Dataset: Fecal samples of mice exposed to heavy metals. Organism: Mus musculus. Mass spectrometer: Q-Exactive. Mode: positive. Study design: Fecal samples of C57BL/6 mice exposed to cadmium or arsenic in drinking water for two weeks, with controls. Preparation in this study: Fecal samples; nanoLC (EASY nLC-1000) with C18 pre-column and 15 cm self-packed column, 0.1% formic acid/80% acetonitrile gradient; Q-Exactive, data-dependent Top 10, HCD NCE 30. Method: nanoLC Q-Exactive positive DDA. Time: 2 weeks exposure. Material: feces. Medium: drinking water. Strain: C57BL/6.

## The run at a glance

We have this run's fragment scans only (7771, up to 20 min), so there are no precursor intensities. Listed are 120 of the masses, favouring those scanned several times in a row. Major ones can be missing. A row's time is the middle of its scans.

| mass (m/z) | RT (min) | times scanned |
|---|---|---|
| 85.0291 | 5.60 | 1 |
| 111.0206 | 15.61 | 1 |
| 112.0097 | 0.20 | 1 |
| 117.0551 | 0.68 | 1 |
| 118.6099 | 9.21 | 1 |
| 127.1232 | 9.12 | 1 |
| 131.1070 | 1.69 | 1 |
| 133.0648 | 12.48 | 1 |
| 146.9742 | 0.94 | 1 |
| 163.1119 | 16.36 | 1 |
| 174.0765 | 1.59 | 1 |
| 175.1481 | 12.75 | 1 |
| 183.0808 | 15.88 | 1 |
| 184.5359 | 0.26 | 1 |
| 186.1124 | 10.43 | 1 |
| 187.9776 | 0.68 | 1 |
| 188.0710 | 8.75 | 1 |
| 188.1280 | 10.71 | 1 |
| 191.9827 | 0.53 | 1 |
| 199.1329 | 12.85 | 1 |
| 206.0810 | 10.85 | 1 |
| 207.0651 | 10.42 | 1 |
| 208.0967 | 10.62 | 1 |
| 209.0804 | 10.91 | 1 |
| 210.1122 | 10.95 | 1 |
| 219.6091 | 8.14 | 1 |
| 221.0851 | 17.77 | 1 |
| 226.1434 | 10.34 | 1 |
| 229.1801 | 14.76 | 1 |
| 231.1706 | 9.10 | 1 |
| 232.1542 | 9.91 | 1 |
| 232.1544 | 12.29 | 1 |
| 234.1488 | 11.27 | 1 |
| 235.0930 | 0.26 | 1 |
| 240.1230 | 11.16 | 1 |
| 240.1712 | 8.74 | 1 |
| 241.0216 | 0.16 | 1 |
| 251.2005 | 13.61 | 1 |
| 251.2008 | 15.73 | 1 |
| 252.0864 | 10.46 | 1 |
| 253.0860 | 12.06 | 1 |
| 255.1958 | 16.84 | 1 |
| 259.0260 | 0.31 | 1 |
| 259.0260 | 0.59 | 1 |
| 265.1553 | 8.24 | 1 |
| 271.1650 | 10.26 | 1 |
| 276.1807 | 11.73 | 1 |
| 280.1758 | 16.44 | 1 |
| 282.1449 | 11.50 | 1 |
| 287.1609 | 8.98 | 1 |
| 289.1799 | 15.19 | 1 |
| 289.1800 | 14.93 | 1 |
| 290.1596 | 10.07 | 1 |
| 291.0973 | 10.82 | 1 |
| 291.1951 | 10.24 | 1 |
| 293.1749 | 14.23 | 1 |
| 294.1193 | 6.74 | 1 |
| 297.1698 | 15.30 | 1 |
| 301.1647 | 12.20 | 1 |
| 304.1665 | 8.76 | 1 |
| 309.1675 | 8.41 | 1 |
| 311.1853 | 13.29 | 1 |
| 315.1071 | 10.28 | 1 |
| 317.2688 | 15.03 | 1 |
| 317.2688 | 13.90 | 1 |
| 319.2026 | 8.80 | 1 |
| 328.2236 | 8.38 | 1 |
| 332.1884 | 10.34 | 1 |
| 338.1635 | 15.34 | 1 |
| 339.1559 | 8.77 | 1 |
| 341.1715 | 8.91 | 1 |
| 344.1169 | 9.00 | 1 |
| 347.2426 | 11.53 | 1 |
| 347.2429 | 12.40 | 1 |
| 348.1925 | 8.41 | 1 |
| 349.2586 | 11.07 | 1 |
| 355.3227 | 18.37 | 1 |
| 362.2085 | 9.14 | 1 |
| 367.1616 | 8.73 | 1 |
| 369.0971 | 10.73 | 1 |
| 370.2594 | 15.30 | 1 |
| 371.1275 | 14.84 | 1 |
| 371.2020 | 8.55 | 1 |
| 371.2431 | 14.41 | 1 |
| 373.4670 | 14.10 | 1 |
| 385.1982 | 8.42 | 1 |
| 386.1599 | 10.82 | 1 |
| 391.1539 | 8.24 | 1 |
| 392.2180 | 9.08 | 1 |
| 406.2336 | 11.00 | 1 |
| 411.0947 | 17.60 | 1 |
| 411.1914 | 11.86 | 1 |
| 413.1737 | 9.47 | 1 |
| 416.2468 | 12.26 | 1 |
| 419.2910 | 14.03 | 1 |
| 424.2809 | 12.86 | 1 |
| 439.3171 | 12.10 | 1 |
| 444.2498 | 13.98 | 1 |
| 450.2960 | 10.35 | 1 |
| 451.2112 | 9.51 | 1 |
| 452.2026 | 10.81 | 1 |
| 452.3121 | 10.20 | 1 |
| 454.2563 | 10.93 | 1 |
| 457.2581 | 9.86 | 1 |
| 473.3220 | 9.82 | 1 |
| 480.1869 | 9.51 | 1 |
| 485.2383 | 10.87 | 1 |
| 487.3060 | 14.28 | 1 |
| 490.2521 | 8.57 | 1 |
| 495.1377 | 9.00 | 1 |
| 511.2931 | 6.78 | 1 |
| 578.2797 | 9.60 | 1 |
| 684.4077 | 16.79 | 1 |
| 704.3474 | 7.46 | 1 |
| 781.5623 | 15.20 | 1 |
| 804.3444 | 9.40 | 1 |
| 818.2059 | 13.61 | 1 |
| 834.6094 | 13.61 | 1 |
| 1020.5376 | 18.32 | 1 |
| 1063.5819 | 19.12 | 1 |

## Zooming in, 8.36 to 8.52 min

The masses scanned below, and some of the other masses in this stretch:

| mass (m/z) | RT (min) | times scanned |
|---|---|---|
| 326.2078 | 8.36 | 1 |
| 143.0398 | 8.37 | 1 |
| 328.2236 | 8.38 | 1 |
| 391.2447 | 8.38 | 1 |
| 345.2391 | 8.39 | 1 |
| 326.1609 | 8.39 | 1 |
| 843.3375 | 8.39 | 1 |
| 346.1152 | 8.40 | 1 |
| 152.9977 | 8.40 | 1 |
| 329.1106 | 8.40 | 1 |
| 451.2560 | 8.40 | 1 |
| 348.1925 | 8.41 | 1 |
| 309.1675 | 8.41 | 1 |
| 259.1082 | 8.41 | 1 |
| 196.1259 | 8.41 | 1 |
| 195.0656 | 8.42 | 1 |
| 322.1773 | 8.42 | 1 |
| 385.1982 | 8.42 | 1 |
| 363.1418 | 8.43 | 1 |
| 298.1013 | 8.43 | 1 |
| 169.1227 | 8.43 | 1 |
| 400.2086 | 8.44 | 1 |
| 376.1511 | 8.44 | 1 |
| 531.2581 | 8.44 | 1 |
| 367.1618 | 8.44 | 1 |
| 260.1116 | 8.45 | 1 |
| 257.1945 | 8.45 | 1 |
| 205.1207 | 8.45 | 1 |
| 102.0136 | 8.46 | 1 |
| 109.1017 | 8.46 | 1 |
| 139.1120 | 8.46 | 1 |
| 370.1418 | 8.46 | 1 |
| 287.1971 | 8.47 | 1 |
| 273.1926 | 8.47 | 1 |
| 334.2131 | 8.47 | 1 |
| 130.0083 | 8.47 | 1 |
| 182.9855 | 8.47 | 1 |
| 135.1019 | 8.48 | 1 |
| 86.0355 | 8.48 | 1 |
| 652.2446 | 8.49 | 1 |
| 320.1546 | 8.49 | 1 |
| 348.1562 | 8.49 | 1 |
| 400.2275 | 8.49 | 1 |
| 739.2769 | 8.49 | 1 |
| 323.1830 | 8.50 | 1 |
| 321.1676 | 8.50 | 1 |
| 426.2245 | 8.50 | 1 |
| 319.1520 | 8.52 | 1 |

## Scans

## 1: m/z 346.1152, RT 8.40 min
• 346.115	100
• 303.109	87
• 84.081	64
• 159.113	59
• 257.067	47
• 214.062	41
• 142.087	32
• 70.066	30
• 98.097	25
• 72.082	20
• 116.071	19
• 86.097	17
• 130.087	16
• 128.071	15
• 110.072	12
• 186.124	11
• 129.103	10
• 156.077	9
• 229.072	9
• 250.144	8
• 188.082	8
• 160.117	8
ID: Losses from the precursor: HNCO to 303.109. Fragments with one fitting formula: 156.077 C6H10N3O2+, 116.071 C5H10NO2+, 98.097 C6H12N+, 86.097 C5H12N+, 84.081 C5H10N+, 72.082 C4H10N+, 70.066 C4H8N+. Often a marker: 86.097 (leucine or isoleucine immonium), 84.081 (lysine or pipecolate immonium), 70.066 (proline immonium); isomers are possible. Ranked ion formulas (unconfirmed): C15H16N5O5+, score 0.31.

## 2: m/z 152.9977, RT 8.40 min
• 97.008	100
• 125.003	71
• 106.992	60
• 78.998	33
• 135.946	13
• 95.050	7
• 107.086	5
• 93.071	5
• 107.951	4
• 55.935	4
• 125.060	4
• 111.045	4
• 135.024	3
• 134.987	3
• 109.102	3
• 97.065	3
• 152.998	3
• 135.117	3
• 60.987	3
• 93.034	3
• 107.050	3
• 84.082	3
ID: Reads as metal adduct ion.

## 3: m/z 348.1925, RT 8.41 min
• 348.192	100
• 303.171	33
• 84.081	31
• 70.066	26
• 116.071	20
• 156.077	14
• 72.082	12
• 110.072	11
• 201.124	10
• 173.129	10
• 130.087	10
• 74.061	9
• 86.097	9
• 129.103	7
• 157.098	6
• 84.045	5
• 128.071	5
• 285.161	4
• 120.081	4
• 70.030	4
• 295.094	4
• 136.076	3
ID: Losses from the precursor: CH3NO to 303.171. Ranked ion formulas (unconfirmed): C18H26N3O4+, score 0.58. The first would be C18H25N3O4 as [M+H]+. Under C18H26N3O4+: fragment formulas: 303.171 C17H23N2O3+, 285.161 C17H21N2O2+, 201.124 C9H17N2O3+, 173.129 C8H17N2O2+, 157.098 C7H13N2O2+, 156.077 C6H10N3O2+, 136.076 C8H10NO+, 130.087 C6H12NO2+, 129.103 C6H13N2O+, 128.071 C6H10NO2+, 120.081 C8H10N+, 116.071 C5H10NO2+, 110.072 C5H8N3+, 86.097 C5H12N+, 84.081 C5H10N+, 84.045 C4H6NO+, 74.061 C3H8NO+, 72.082 C4H10N+, 70.066 C4H8N+, 70.030 C3H4NO+.

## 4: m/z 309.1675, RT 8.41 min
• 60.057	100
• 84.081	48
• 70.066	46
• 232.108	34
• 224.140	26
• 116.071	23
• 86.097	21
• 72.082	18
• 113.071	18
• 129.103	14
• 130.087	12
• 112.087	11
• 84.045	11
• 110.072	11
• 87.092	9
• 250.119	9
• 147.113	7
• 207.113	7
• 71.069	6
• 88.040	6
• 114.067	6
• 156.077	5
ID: Fragments with one fitting formula: 147.113 C6H15N2O2+, 116.071 C5H10NO2+, 113.071 C5H9N2O+, 88.040 C3H6NO2+, 87.092 C4H11N2+, 86.097 C5H12N+, 84.081 C5H10N+, 84.045 C4H6NO+, 72.082 C4H10N+, 70.066 C4H8N+. Often a marker: 86.097 (leucine or isoleucine immonium), 84.081 (lysine or pipecolate immonium), 70.066 (proline immonium); isomers are possible. Ranked ion formulas (unconfirmed): C13H21N6O3+, score 0.21.

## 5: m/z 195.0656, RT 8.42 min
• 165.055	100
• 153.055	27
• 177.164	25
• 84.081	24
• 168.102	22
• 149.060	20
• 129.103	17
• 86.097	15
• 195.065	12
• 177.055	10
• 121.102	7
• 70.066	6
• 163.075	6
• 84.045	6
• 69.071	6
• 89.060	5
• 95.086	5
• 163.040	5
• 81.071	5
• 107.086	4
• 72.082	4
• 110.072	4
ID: Losses from the precursor: H2O to 177.055, CH2O to 165.055, C2H2O to 153.055, CH2O2 to 149.060. Fragments with one fitting formula: 89.060 C4H9O2+, 84.045 C4H6NO+, 69.071 C5H9+.

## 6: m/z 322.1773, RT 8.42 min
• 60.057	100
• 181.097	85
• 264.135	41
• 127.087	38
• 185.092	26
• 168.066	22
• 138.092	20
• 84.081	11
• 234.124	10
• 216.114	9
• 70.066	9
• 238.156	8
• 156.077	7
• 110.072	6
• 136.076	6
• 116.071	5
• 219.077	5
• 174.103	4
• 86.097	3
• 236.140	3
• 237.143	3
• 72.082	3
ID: Best ion formula, uncertain: C16H24N3O4+.
Fragment ions:
m/z 70.066 C4H8N+
m/z 84.081 C5H10N+
m/z 110.072 C5H8N3+
m/z 116.071 C5H10NO2+
m/z 127.087 C6H11N2O+ (loss of C10H13NO3)
m/z 136.076 C8H10NO+ (loss of C8H14N2O3)
m/z 138.092 C8H12NO+ (loss of C8H12N2O3)
m/z 156.077 C6H10N3O2+ (loss of C10H14O2)
m/z 168.066 C8H10NO3+ (loss of C8H14N2O)
m/z 181.097 C9H13N2O2+ (loss of C7H11NO2)
m/z 185.092 C8H13N2O3+ (loss of C8H11NO)
m/z 216.114 C12H14N3O+ (loss of C4H10O3)
m/z 219.077 C11H11N2O3+ (loss of C5H13NO)
m/z 234.124 C12H16N3O2+ (loss of C4H8O2)
m/z 238.156 C12H20N3O2+ (loss of C4H4O2)
m/z 264.135 C13H18N3O3+ (loss of C3H6O)

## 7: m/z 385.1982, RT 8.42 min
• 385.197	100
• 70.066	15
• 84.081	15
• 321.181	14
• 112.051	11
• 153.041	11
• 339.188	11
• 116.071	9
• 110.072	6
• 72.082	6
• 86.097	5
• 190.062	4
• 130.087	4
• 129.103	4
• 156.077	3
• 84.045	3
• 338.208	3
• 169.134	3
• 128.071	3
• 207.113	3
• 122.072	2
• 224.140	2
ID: Fragments with one fitting formula: 156.077 C6H10N3O2+, 122.072 C6H8N3+, 116.071 C5H10NO2+, 86.097 C5H12N+, 84.081 C5H10N+, 84.045 C4H6NO+, 72.082 C4H10N+, 70.066 C4H8N+. Often a marker: 86.097 (leucine or isoleucine immonium), 84.081 (lysine or pipecolate immonium), 84.045 (glutamate or glutamine fragment); isomers are possible.

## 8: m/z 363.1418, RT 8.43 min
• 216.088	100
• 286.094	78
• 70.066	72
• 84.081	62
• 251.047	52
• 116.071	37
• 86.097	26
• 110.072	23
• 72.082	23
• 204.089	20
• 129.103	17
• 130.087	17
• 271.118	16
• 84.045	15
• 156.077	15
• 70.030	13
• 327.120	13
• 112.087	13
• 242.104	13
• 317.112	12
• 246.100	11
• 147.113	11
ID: Losses from the precursor: 2 H2O to 327.120. Fragments with one fitting formula: 156.077 C6H10N3O2+, 147.113 C6H15N2O2+, 116.071 C5H10NO2+, 86.097 C5H12N+, 84.081 C5H10N+, 84.045 C4H6NO+, 72.082 C4H10N+, 70.066 C4H8N+, 70.030 C3H4NO+. Often a marker: 86.097 (leucine or isoleucine immonium), 84.081 (lysine or pipecolate immonium), 70.066 (proline immonium); isomers are possible. Ranked ion formulas (unconfirmed): C15H19N6O5+, score 0.19.

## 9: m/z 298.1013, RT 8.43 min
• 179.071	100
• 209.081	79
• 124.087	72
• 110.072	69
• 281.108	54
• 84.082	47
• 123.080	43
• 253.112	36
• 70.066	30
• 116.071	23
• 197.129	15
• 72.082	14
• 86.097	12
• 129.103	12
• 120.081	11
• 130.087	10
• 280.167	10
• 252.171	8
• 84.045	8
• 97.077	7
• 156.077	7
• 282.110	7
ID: Fragments with one fitting formula: 156.077 C6H10N3O2+, 120.081 C8H10N+, 116.071 C5H10NO2+, 97.077 C5H9N2+, 86.097 C5H12N+, 84.082 C5H10N+, 84.045 C4H6NO+, 72.082 C4H10N+, 70.066 C4H8N+. Often a marker: 84.082 (lysine or pipecolate immonium), 70.066 (proline immonium); isomers are possible.

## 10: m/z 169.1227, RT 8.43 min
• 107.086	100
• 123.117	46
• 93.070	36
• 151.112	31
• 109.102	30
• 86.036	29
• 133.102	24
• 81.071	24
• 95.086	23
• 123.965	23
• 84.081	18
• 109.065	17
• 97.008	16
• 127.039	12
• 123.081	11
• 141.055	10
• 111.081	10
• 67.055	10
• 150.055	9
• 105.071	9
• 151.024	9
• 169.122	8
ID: Losses from the precursor: H2O to 151.112, 2 H2O to 133.102, CH2O2 to 123.117, C2H4O2 to 109.102. Fragments with one fitting formula: 123.117 C9H15+, 123.081 C8H11O+, 109.102 C8H13+, 107.086 C8H11+, 95.086 C7H11+, 93.070 C7H9+, 81.071 C6H9+, 67.055 C5H7+.

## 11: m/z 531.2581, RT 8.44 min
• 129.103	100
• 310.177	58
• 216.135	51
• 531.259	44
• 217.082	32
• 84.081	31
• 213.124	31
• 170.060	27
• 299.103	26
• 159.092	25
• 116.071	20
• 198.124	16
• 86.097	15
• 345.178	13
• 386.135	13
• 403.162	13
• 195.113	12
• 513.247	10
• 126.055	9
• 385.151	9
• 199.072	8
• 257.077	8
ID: Best ion formula, uncertain: C25H35N6O7+.
Chance of each structure for C25H34N6O7 [M+H]+:
NCCCCC1NC(=O)C(CO)NC(=O)C(CCC(=O)O)NC(=O)C(Cc2c[nH]c3ccccc23)NC1=O (in silico) 0.13
something else 0.87
Fragment ions:
m/z 84.081 C5H10N+
m/z 86.097 C5H12N+
m/z 116.071 C5H10NO2+
m/z 126.055 C6H8NO2+
m/z 129.103 C6H13N2O+
m/z 159.092 C10H11N2+
m/z 170.060 C11H8NO+
m/z 195.113 C10H15N2O2+
m/z 198.124 C9H16N3O2+
m/z 199.072 C8H11N2O4+
m/z 213.124 C10H17N2O3+
m/z 216.135 C9H18N3O3+
m/z 217.082 C8H13N2O5+
m/z 299.103 C16H15N2O4+
m/z 310.177 C15H24N3O4+
m/z 345.178 C14H25N4O6+ (loss of C11H10N2O)
m/z 385.151 C19H21N4O5+ (loss of C6H14N2O2)
m/z 403.162 C19H23N4O6+ (loss of C6H12N2O)
m/z 513.247 C25H33N6O6+ (loss of H2O)
m/z 531.259 C25H35N6O7+ (precursor)

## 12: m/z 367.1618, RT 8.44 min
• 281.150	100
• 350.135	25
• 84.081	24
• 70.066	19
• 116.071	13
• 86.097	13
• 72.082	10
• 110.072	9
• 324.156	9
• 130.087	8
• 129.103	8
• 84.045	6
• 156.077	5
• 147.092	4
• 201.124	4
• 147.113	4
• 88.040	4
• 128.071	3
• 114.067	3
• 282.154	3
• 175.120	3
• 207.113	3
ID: Best ion formula, uncertain: C16H23N4O6+.
Fragment ions:
m/z 70.066 C4H8N+
m/z 72.082 C4H10N+
m/z 84.045 C4H6NO+
m/z 84.081 C5H10N+
m/z 86.097 C5H12N+
m/z 110.072 C5H8N3+
m/z 116.071 C5H10NO2+
m/z 129.103 C6H13N2O+
m/z 130.087 C6H12NO2+
m/z 147.092 C9H11N2+
m/z 156.077 C6H10N3O2+
m/z 281.150 C14H21N2O4+ (loss of C2H2N2O2)
m/z 324.156 C15H22N3O5+ (loss of HNCO)
m/z 350.135 C16H20N3O6+ (loss of NH3)

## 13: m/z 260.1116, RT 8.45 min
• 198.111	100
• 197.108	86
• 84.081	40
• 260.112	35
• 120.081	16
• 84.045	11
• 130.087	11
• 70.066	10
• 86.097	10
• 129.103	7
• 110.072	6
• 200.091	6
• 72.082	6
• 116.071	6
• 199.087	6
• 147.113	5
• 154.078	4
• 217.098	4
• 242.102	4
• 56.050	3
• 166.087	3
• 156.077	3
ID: Best ion formula, uncertain: C14H15N2O3+. What was isolated is the M+1 isotope of that ion.

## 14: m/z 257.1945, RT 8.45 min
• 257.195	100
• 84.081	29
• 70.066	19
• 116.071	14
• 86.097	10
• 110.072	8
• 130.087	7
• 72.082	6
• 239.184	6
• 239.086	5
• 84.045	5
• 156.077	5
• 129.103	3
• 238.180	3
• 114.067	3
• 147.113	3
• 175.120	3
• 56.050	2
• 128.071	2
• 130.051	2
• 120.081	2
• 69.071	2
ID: Best ion formula, uncertain: C14H26NO3+. What was isolated is the M+1 isotope of that ion.

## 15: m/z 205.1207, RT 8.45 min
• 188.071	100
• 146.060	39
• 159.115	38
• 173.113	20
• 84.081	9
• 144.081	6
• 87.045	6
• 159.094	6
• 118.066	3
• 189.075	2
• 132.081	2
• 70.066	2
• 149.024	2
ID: The ion is C9H13N6+. May be an in-source fragment. Some main peaks are unassigned, so the spectrum may be mixed.

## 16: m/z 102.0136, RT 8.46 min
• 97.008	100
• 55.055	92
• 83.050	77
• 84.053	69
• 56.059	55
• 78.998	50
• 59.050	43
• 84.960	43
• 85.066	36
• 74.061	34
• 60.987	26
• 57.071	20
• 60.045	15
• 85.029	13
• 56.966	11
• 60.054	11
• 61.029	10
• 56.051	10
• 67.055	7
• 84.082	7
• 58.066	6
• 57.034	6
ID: Fragments with one fitting formula: 57.034 C3H5O+.

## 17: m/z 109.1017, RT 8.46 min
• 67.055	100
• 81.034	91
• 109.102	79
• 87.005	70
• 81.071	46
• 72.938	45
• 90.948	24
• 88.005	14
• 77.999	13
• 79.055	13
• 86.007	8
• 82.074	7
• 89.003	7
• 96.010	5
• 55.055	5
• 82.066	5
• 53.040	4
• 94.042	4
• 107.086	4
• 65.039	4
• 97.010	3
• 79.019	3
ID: The ion is C8H13+. May be an in-source fragment.

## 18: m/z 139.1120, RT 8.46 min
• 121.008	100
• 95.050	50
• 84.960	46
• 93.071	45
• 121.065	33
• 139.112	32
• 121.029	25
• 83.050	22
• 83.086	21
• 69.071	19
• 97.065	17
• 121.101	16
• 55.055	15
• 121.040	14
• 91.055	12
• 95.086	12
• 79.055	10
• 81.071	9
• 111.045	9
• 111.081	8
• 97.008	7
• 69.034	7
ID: The ion is C9H15O+.
Fragment ions:
m/z 55.055 C4H7+ (loss of C5H8O)
m/z 69.034 C4H5O+ (loss of C5H10)
m/z 69.071 C5H9+ (loss of C4H6O)
m/z 79.055 C6H7+ (loss of C3H8O)
m/z 81.071 C6H9+ (loss of C3H6O)
m/z 83.050 C5H7O+ (loss of C4H8)
m/z 83.086 C6H11+ (loss of C3H4O)
m/z 91.055 C7H7+
m/z 93.071 C7H9+ (loss of C2H6O)
m/z 95.050 C6H7O+ (loss of C3H8)
m/z 95.086 C7H11+ (loss of C2H4O)
m/z 97.065 C6H9O+ (loss of C3H6)
m/z 111.081 C7H11O+ (loss of C2H4)
m/z 121.101 C9H13+ (loss of H2O)
m/z 139.112 C9H15O+ (precursor)

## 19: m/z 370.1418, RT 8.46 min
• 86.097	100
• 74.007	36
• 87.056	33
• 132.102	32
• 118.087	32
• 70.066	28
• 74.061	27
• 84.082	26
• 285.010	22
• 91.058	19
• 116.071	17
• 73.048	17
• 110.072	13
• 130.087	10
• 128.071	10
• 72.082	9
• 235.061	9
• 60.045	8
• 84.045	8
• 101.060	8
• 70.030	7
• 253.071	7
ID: Fragments with one fitting formula: 118.087 C5H12NO2+, 116.071 C5H10NO2+, 101.060 C5H9O2+, 87.056 C3H7N2O+, 86.097 C5H12N+, 84.082 C5H10N+, 84.045 C4H6NO+, 74.061 C3H8NO+, 72.082 C4H10N+, 70.066 C4H8N+, 70.030 C3H4NO+, 60.045 C2H6NO+. Often a marker: 86.097 (leucine or isoleucine immonium), 84.082 (lysine or pipecolate immonium), 70.066 (proline immonium); isomers are possible.

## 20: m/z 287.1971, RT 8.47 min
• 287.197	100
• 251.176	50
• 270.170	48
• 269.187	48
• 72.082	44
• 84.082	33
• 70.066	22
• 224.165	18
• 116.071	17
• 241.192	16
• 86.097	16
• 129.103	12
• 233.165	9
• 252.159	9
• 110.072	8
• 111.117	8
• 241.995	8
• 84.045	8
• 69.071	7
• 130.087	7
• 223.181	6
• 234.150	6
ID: A weak lead: FA 10:2;O3 amide of putrescine, C14H26N2O4, [M+H]+.
Fragment ions:
m/z 69.071 C5H9+
m/z 70.066 C4H8N+
m/z 72.082 C4H10N+
m/z 84.045 C4H6NO+
m/z 84.082 C5H10N+
m/z 86.097 C5H12N+
m/z 111.117 C8H15+ (loss of C6H12N2O4)
m/z 116.071 C5H10NO2+ (loss of C9H17NO2)
m/z 129.103 C6H13N2O+ (loss of C8H14O3)
m/z 130.087 C6H12NO2+ (loss of C8H15NO2)
m/z 223.181 C13H23N2O+ (loss of CH2O2 + H2O)
m/z 224.165 C13H22NO2+ (loss of CH5NO2)
m/z 233.165 C14H21N2O+ (loss of 3 H2O)
m/z 234.150 C14H20NO2+ (loss of 2 H2O + NH3)
m/z 241.192 C13H25N2O2+ (loss of CH2O2)
m/z 251.176 C14H23N2O2+ (loss of 2 H2O)
m/z 252.159 C14H22NO3+ (loss of H2O + NH3)
m/z 269.187 C14H25N2O3+ (loss of H2O)
m/z 270.170 C14H24NO4+ (loss of NH3)
m/z 287.197 C14H27N2O4+ (precursor)

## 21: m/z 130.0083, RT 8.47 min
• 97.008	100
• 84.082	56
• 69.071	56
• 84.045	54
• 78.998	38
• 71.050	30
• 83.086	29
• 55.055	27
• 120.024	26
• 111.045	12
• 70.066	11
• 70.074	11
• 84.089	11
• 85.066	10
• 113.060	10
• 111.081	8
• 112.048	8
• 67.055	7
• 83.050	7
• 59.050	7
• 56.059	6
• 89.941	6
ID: Unknown.

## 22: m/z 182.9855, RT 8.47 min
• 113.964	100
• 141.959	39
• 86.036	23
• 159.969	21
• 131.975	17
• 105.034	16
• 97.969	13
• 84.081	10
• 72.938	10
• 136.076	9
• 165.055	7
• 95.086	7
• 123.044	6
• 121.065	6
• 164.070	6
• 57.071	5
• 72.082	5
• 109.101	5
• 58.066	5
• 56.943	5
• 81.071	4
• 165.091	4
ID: Likely iron adduct ion: FeC5H7N2O2+. This scan alone may not settle the call.

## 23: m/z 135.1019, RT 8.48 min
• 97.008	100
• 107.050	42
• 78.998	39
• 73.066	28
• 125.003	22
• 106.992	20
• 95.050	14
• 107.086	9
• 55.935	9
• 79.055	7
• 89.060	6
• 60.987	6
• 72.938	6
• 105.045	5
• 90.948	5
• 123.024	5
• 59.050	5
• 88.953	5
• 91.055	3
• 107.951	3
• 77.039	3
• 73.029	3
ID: Ion C6H15O3+, likely [M+H]+ of C6H14O3; structure open. Some main peaks are unassigned, so the spectrum may be mixed.

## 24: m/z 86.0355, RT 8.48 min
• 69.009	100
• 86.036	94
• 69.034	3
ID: Best ion formula, uncertain: C2H4N3O+.
Fragment ions:
m/z 69.009 C2HN2O+ (loss of NH3)
m/z 86.036 C2H4N3O+ (precursor)

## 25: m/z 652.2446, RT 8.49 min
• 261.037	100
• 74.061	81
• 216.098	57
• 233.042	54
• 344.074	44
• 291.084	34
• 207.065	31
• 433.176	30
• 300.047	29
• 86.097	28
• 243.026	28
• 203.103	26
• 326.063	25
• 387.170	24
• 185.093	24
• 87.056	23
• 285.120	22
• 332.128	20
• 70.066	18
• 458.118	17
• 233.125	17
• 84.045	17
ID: Fragments with one fitting formula: 87.056 C3H7N2O+, 86.097 C5H12N+, 84.045 C4H6NO+, 74.061 C3H8NO+, 70.066 C4H8N+. Often a marker: 86.097 (leucine or isoleucine immonium), 84.045 (glutamate or glutamine fragment), 70.066 (proline immonium); isomers are possible.

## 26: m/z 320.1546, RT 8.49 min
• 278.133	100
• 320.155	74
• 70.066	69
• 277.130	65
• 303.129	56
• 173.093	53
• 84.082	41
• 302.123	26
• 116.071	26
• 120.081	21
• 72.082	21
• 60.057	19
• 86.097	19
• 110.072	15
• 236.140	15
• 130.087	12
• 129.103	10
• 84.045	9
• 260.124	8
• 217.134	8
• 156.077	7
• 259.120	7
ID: Losses from the precursor: NH3 to 303.129. Fragments with one fitting formula: 120.081 C8H10N+, 116.071 C5H10NO2+, 86.097 C5H12N+, 84.082 C5H10N+, 84.045 C4H6NO+, 72.082 C4H10N+, 70.066 C4H8N+. Often a marker: 120.081 (phenylalanine immonium), 86.097 (leucine or isoleucine immonium), 84.082 (lysine or pipecolate immonium); isomers are possible.

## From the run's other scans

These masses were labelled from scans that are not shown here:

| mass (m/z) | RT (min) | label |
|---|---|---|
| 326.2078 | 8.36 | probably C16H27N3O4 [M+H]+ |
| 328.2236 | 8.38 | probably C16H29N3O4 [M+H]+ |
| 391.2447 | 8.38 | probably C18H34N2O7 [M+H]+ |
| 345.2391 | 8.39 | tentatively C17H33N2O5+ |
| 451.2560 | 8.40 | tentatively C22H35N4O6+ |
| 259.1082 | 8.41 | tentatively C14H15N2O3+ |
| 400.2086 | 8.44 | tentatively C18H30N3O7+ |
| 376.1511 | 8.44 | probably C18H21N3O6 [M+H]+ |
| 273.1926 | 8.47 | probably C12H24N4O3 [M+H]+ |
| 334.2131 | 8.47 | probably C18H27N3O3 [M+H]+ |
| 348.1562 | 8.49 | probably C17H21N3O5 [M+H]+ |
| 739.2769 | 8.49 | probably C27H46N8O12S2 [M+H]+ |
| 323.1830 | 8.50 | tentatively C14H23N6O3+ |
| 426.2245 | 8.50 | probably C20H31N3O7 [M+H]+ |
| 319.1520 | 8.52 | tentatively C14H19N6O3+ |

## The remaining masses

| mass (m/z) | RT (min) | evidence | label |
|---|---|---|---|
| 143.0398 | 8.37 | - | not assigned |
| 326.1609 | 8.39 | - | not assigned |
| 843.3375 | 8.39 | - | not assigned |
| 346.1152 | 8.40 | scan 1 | not assigned |
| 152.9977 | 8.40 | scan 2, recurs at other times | probably a metal adduct ion (perhaps background, or a peak's tail) |
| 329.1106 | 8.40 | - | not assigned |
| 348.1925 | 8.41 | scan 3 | not assigned |
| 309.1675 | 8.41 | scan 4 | not assigned |
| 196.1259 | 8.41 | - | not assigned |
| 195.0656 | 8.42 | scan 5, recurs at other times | not assigned (perhaps background, or a peak's tail) |
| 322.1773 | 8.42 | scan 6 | tentatively C16H24N3O4+ |
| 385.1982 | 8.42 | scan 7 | not assigned |
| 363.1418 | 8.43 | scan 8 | not assigned |
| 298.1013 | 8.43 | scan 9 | not assigned |
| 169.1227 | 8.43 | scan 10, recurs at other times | not assigned (perhaps background, or a peak's tail) |
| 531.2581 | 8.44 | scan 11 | tentatively C25H35N6O7+ |
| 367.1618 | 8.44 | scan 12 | tentatively C16H23N4O6+ |
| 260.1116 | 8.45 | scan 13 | perhaps an isotope peak of C14H15N2O3+ |
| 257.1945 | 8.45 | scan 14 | perhaps an isotope peak of C14H26NO3+ |
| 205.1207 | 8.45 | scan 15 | probably C9H13N6+ (the spectrum may be mixed) |
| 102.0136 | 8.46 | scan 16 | not assigned |
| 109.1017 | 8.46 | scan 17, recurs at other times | probably C8H13+ (perhaps background, or a peak's tail) |
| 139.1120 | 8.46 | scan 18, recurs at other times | C9H15O+ (perhaps background, or a peak's tail) |
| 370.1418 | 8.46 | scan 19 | not assigned |
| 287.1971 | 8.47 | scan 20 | tentatively FA 10:2;O3 amide of putrescine, C14H26N2O4 [M+H]+ |
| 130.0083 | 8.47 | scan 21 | not assigned |
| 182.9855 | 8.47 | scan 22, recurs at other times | probably an iron adduct ion (perhaps background, or a peak's tail) |
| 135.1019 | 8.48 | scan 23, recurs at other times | probably C6H14O3 [M+H]+ (the spectrum may be mixed) (perhaps background, or a peak's tail) |
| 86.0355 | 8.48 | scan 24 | tentatively C2H4N3O+ |
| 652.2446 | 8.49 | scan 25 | not assigned |
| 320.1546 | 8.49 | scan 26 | not assigned |
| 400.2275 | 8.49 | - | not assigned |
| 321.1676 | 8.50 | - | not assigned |